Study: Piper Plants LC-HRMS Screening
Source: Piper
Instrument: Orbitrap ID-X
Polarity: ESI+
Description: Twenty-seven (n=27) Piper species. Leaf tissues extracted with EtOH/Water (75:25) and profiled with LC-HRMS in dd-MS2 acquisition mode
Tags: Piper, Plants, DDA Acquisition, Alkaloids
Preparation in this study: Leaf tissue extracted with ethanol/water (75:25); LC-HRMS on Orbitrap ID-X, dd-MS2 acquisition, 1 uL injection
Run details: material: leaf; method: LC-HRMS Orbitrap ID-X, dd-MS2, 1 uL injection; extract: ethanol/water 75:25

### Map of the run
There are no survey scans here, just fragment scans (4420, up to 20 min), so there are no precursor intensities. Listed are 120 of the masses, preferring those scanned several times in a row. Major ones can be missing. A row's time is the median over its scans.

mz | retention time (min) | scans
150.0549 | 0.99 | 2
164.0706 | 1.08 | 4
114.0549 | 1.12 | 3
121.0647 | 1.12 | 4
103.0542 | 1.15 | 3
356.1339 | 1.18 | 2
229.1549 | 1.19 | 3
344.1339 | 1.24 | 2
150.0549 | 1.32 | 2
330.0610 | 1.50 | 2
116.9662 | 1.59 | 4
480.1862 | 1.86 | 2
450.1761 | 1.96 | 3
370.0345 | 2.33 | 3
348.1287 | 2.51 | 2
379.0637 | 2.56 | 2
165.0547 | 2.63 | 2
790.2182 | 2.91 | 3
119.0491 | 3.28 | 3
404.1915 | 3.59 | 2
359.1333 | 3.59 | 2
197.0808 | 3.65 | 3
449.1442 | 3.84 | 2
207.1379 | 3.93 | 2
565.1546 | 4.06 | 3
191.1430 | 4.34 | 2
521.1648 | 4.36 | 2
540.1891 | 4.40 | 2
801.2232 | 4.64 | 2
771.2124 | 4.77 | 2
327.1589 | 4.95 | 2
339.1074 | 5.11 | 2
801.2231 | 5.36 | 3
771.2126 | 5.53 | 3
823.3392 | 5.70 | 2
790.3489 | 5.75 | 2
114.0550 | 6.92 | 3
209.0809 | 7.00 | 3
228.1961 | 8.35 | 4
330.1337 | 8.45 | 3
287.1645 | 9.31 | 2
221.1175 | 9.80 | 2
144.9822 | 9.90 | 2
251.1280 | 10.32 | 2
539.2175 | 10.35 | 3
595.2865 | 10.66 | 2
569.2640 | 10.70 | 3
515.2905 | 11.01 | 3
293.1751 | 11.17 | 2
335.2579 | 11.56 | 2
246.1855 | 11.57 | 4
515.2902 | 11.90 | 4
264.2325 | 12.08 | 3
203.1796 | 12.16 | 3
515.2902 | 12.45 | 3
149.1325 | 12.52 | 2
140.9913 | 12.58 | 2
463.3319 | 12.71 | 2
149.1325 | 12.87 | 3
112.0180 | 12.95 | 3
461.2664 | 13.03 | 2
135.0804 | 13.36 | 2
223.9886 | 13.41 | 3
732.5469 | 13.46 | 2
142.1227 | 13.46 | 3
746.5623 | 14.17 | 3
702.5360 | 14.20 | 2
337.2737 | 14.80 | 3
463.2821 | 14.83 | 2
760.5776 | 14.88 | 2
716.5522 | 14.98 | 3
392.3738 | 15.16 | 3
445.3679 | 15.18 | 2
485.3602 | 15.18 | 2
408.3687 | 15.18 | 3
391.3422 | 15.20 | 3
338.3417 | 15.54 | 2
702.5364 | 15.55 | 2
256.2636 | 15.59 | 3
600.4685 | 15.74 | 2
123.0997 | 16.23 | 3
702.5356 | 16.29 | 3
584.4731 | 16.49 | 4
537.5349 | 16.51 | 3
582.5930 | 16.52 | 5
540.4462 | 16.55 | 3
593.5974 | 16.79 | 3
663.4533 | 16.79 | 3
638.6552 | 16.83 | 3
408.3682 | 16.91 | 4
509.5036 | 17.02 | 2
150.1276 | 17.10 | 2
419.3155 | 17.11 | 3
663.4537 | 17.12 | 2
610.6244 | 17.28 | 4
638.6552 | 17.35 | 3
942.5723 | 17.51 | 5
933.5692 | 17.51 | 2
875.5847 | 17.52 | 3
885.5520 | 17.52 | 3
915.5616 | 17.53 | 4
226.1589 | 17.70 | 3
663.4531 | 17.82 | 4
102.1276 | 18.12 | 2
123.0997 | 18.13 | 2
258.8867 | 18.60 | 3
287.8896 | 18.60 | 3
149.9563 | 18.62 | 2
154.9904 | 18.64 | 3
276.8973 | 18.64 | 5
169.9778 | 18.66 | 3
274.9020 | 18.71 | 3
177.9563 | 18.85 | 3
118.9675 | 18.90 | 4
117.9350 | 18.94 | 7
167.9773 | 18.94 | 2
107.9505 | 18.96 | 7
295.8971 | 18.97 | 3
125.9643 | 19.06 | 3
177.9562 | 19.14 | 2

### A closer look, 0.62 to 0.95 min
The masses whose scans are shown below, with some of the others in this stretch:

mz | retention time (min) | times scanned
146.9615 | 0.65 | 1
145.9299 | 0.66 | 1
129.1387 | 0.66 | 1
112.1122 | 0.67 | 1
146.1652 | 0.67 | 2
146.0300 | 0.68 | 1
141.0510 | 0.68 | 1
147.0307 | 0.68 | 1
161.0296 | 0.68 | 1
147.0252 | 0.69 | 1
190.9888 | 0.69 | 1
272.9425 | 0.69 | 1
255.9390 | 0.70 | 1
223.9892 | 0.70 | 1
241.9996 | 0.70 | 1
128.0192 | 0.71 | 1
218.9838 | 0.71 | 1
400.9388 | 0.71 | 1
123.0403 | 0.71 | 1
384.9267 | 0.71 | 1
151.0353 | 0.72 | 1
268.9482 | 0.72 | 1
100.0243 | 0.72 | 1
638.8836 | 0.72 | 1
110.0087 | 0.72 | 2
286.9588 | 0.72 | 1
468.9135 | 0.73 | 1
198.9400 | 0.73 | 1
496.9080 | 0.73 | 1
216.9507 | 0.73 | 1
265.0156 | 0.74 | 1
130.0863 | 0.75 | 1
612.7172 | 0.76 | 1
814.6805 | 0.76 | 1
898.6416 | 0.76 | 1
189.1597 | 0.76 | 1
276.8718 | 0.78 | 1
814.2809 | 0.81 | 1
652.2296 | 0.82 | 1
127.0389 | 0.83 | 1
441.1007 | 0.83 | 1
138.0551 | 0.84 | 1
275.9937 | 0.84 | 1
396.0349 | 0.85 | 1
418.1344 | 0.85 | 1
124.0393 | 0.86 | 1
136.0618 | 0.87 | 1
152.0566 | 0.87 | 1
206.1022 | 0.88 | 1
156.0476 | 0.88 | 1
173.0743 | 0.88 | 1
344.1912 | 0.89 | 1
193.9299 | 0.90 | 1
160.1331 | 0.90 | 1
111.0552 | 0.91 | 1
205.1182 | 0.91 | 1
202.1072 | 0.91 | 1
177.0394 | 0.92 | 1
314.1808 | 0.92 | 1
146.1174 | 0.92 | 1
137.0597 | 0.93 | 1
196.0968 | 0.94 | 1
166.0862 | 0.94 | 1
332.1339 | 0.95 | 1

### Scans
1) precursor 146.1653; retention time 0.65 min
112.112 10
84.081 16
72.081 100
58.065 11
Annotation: C7H19N3, seen as [M+H]+; assigned to spermidine, NCCCCNCCCN. Estimated probability 0.94. Class: Organonitrogen compounds.
Ranked candidates for C7H19N3 [M+H]+: spermidine, NCCCCNCCCN, p=94%; not listed, p=6%
Peaks: 72.081 C4H10N+ from *CCCCN; 58.065 C3H8N+

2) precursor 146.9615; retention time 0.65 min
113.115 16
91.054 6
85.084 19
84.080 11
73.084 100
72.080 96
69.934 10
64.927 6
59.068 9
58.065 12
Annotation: Unknown.

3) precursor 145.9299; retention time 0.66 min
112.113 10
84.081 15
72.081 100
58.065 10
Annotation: Not annotated.

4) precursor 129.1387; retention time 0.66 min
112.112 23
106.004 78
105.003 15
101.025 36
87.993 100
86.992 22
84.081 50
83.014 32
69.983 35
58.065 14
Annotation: Ion C7H17N2+, likely [M+H]+ of C7H16N2; structure open. Much of the strong signal is not assigned to this ion.

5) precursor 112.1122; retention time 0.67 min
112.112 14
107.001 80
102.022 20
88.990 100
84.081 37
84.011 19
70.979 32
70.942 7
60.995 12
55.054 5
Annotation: Elutes with scan 4, and together they fit one molecule, C7H16N2, as [M+H]+ there and [M+H-NH3]+ here. So this ion is probably C7H14N+.

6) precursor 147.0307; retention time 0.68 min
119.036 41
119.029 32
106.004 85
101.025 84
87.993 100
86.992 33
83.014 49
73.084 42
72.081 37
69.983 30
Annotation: Losses from the precursor: CO to 119.036, CH2O2 to 101.025, CH2O2 + H2O to 83.014.

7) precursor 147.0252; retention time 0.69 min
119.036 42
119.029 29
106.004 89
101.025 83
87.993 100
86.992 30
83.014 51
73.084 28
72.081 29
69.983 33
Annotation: Losses from the precursor: CO to 119.029.

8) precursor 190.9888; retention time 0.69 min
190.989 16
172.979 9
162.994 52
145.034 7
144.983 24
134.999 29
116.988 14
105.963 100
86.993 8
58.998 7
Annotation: Losses from the precursor: CO to 162.994, CH2O2 to 144.983, C2H2O3 to 116.988.

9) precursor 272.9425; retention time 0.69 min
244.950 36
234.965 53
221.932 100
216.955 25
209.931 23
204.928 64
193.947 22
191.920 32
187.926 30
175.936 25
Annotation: Likely inorganic or metal-containing ion. Estimated probability 0.80.

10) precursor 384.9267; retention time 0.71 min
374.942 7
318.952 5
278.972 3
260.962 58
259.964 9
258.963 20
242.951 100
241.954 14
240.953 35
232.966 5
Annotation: Likely inorganic or metal-containing ion. Estimated probability 0.80.

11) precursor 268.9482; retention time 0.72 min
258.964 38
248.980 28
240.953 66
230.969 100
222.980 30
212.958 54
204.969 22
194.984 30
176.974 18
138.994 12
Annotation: Likely inorganic or metal-containing ion. Estimated probability 0.80.

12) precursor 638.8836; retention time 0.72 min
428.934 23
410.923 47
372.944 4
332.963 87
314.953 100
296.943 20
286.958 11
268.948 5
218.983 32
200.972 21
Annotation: Likely inorganic or metal-containing ion. Estimated probability 0.80.

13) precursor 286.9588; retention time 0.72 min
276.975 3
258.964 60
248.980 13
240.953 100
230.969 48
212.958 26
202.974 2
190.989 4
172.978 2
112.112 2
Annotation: Likely inorganic or metal-containing ion. Estimated probability 0.80.

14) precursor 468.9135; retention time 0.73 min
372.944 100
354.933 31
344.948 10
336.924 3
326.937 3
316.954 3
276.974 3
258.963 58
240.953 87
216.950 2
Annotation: Likely inorganic or metal-containing ion. Estimated probability 0.80.

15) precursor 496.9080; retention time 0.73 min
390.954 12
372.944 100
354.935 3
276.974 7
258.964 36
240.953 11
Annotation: Likely inorganic or metal-containing ion. Estimated probability 0.80.

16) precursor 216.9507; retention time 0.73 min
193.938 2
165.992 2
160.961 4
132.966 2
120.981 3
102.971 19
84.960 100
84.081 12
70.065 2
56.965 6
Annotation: Likely inorganic or metal-containing ion. Estimated probability 0.80.

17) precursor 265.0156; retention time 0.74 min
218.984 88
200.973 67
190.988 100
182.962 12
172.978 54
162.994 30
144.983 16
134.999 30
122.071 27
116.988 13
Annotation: Unknown.

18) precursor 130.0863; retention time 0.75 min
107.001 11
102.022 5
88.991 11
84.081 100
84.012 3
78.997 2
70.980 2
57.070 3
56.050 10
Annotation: The ion is C6H12NO2+. Estimated probability 1.00. Class: Carboxylic acids and derivatives. Possibly formed in the source.
Peaks: 84.081 C5H10N+; 56.050 C3H6N+

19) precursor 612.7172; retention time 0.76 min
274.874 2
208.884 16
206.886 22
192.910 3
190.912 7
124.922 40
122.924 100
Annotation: Likely inorganic or metal-containing ion. Estimated probability 0.80.

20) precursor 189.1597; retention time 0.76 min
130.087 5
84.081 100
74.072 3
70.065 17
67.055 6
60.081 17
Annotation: [M+H]+ of Nepsilon,nepsilon,nepsilon-trimethyllysine (C9H20N2O2); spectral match. C(CCC(N)C(=O)[O-])C[N+](C)(C)C. Belongs to Organic acids and derivatives > Carboxylic acids and derivatives.
Peaks: 84.081 C5H10N+; 67.055 C5H7+; 60.081 C3H10N+ protonated trimethylamine

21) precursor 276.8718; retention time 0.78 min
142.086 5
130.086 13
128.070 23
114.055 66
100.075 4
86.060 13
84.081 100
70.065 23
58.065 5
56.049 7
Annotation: Fragments with one fitting formula: 70.065 C4H8N+, 58.065 C3H8N+, 56.049 C3H6N+.

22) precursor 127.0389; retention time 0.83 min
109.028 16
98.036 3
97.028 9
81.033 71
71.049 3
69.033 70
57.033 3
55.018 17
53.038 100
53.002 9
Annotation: The ion is C6H7O3+. Estimated probability 1.00. Class: Pyrans.
Peaks: 109.028 C6H5O2+; 97.028 C5H5O2+; 81.033 C5H5O+; 69.033 C4H5O+; 55.018 C3H3O+; 53.038 C4H5+; 53.002 C3HO+

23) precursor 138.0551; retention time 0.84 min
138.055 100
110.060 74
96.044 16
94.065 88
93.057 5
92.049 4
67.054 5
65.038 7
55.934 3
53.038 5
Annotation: The ion is C7H8NO2+. Estimated probability 1.00. Class: Pyridines and derivatives.
Peaks: 138.055 C7H8NO2+ (precursor); 110.060 C6H8NO+; 96.044 C5H6NO+; 94.065 C6H8N+; 92.049 C6H6N+; 67.054 C5H7+; 65.038 C5H5+; 53.038 C4H5+

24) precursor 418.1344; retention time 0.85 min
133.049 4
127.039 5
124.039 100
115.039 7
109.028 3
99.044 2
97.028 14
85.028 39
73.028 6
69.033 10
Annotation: The ion is C17H24NO11+. Estimated probability 0.98.
Peaks: 127.039 C6H7O3+; 124.039 C6H6NO2+; 115.039 C5H7O3+; 97.028 C5H5O2+; 85.028 C4H5O2+; 73.028 C3H5O2+; 69.033 C4H5O+

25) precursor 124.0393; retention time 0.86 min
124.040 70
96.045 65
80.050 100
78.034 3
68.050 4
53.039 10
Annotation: [M+H]+, C6H5NO2, O=C(O)c1cccnc1, nicotinic acid [level 2] Alternative with the same formula: Isonicotinic acid (O=C(O)c1ccncc1). Class: Organoheterocyclic compounds > Pyridines and derivatives.
Peaks: 124.040 C6H6NO2+ (precursor); 96.045 C5H6NO+; 80.050 C5H6N+; 78.034 C5H4N+; 68.050 C4H6N+; 53.039 C4H5+

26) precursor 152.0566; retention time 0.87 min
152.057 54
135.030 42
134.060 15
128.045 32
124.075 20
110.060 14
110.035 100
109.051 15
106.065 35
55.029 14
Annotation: The ion is C5H6N5O+. Estimated probability 1.00. Class: Imidazopyrimidines.
Peaks: 152.057 C5H6N5O+ (precursor); 135.030 C5H3N4O+; 110.035 C4H4N3O+; 109.051 C4H5N4+; 55.029 C2H3N2+

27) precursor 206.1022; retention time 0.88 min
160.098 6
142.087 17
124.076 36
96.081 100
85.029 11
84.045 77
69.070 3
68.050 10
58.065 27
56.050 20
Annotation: Ion C8H16NO5+, likely [M+H]+ of C8H15NO5; structure open. Estimated probability 1.00. Class: Carboxylic acids and derivatives.
Ranked candidates for C8H15NO5 [M+H]+: 2-(2-hydroxypropylamino)pentanedioic acid, CC(O)CNC(CCC(=O)O)C(=O)O, p=19%; not listed, p=81%
Peaks: 124.076 C7H10NO+; 96.081 C6H10N+; 85.029 C4H5O2+; 84.045 C4H6NO+; 68.050 C4H6N+; 58.065 C3H8N+; 56.050 C3H6N+

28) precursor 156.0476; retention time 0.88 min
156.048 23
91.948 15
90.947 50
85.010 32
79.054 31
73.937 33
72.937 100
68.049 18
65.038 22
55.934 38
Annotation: Fragments with one fitting formula: 79.054 C6H7+, 68.049 C4H6N+, 65.038 C5H5+.

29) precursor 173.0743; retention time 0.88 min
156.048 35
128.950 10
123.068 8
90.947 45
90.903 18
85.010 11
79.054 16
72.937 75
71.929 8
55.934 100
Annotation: Losses from the precursor: NH3 to 156.048. Fragments with one fitting formula: 79.054 C6H7+.

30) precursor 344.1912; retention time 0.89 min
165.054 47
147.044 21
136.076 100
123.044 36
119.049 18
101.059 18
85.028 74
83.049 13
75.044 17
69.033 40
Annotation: Fragments with one fitting formula: 136.076 C8H10NO+, 123.044 C7H7O2+, 101.059 C5H9O2+, 85.028 C4H5O2+, 83.049 C5H7O+, 75.044 C3H7O2+, 69.033 C4H5O+.

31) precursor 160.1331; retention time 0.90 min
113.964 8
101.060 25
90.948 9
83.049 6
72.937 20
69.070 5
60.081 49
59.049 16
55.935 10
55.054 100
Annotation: The ion is C8H18NO2+. Estimated probability 1.00.
Peaks: 101.060 C5H9O2+; 83.049 C5H7O+; 69.070 C5H9+; 60.081 C3H10N+; 59.049 C3H7O+; 55.054 C4H7+

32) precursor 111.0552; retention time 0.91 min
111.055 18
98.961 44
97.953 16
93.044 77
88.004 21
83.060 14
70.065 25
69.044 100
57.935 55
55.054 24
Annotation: Ion C5H7N2O+, likely [M+H]+ of C5H6N2O; structure open. Estimated probability 0.97.
Ranked candidates for C5H6N2O [M+H]+: 1-(1H-pyrazol-5-yl)ethanone, CC(=O)c1ccn[nH]1, p=17%; 1-(1H-imidazol-5-yl)ethanone, CC(=O)c1cnc[nH]1, p=12%; not listed, p=71%
Peaks: 111.055 C5H7N2O+ (precursor); 93.044 C5H5N2+; 83.060 C4H7N2+; 69.044 C3H5N2+; 55.054 C4H7+

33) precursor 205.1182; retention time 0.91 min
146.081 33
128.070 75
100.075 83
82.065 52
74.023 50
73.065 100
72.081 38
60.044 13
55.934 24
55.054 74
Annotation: Ion C8H17N2O4+, likely [M+H]+ of C8H16N2O4; structure open. Estimated probability 0.99. Class: Carboxylic acids and derivatives.
Ranked candidates for C8H16N2O4 [M+H]+: 4-amino-2-(4-hydroxybutylamino)-4-oxobutanoic acid, NC(=O)CC(NCCCCO)C(=O)O, p=16%; CC(O)C(C)NC(CC(N)=O)C(=O)O (in silico), p=14%; not listed, p=70%
Peaks: 146.081 C6H12NO3+; 128.070 C6H10NO2+; 100.075 C5H10NO+; 82.065 C5H8N+; 74.023 C2H4NO2+; 73.065 C4H9O+; 72.081 C4H10N+; 60.044 C2H6NO+; 55.054 C4H7+

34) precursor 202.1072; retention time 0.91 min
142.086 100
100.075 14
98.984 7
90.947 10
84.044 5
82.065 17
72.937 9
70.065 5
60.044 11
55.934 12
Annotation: Ion C9H16NO4+, likely [M+H]+ of C9H15NO4; structure open. Estimated probability 0.94.
Peaks: 142.086 C7H12NO2+; 100.075 C5H10NO+; 84.044 C4H6NO+; 82.065 C5H8N+; 70.065 C4H8N+; 60.044 C2H6NO+

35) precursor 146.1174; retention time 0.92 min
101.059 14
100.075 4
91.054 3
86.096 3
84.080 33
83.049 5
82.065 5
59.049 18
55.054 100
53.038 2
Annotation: The ion is C7H16NO2+. Estimated probability 1.00.
Peaks: 101.059 C5H9O2+; 100.075 C5H10NO+; 84.080 C5H10N+; 83.049 C5H7O+; 82.065 C5H8N+; 59.049 C3H7O+; 55.054 C4H7+

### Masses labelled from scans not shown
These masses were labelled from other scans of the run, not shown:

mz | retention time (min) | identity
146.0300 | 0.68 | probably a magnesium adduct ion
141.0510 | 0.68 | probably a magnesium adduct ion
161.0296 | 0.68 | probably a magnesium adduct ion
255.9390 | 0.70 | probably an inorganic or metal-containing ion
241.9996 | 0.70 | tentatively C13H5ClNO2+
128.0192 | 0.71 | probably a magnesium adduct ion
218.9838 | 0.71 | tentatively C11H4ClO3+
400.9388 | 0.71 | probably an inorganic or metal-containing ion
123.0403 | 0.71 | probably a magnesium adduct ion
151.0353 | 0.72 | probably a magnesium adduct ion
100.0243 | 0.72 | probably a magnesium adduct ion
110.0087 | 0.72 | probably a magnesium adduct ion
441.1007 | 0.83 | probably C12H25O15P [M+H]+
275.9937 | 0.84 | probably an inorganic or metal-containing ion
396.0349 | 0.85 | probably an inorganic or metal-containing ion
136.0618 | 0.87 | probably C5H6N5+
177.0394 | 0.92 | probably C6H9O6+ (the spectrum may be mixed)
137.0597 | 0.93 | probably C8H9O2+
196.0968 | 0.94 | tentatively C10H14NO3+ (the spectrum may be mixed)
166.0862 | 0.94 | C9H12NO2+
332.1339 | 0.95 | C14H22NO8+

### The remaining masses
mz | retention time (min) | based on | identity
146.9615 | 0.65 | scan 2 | unassigned
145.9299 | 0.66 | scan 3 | unassigned
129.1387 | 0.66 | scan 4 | probably C7H16N2 [M+H]+ (the spectrum may be mixed)
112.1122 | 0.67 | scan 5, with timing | probably [M+H-NH3]+ of the molecule that gives 129.1387 (C7H16N2)
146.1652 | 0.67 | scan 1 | spermidine, C7H19N3 [M+H]+
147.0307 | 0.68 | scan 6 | unassigned
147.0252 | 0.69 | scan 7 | unassigned
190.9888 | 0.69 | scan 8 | unassigned
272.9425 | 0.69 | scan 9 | probably an inorganic or metal-containing ion
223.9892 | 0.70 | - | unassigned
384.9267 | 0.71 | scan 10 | probably an inorganic or metal-containing ion
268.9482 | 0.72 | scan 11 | probably an inorganic or metal-containing ion
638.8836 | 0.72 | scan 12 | probably an inorganic or metal-containing ion
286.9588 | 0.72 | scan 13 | probably an inorganic or metal-containing ion
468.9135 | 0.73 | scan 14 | probably an inorganic or metal-containing ion
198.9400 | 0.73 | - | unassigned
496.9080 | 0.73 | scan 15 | probably an inorganic or metal-containing ion
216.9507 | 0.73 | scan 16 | probably an inorganic or metal-containing ion
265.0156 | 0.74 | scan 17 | unassigned
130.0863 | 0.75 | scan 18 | C6H12NO2+
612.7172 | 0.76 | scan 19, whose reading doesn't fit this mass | unassigned
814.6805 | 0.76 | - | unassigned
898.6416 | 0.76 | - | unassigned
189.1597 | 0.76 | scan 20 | putatively Nepsilon,nepsilon,nepsilon-trimethyllysine, C9H20N2O2 [M+H]+
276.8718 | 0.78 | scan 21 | unassigned
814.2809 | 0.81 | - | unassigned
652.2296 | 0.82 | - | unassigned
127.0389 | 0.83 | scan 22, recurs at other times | C6H7O3+ (perhaps background, or a peak's tail)
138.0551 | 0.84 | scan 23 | C7H8NO2+
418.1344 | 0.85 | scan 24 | C17H24NO11+
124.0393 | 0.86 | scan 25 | putatively nicotinic acid or an isomer, C6H5NO2 [M+H]+
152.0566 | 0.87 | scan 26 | C5H6N5O+
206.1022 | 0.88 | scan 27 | probably C8H15NO5 [M+H]+
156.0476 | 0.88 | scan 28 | unassigned
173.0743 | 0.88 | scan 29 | unassigned
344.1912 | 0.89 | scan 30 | unassigned
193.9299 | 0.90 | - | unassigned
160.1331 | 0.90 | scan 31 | C8H18NO2+
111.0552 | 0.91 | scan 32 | probably C5H6N2O [M+H]+
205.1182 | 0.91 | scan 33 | probably C8H16N2O4 [M+H]+
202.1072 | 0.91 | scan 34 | probably C9H15NO4 [M+H]+
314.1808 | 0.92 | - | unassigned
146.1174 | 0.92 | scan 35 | C7H16NO2+

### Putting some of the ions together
- At 0.66 min, 2 masses probably come from one molecule, C7H16N2: 129.1387 [M+H]+ and 112.1122 [M+H-NH3]+.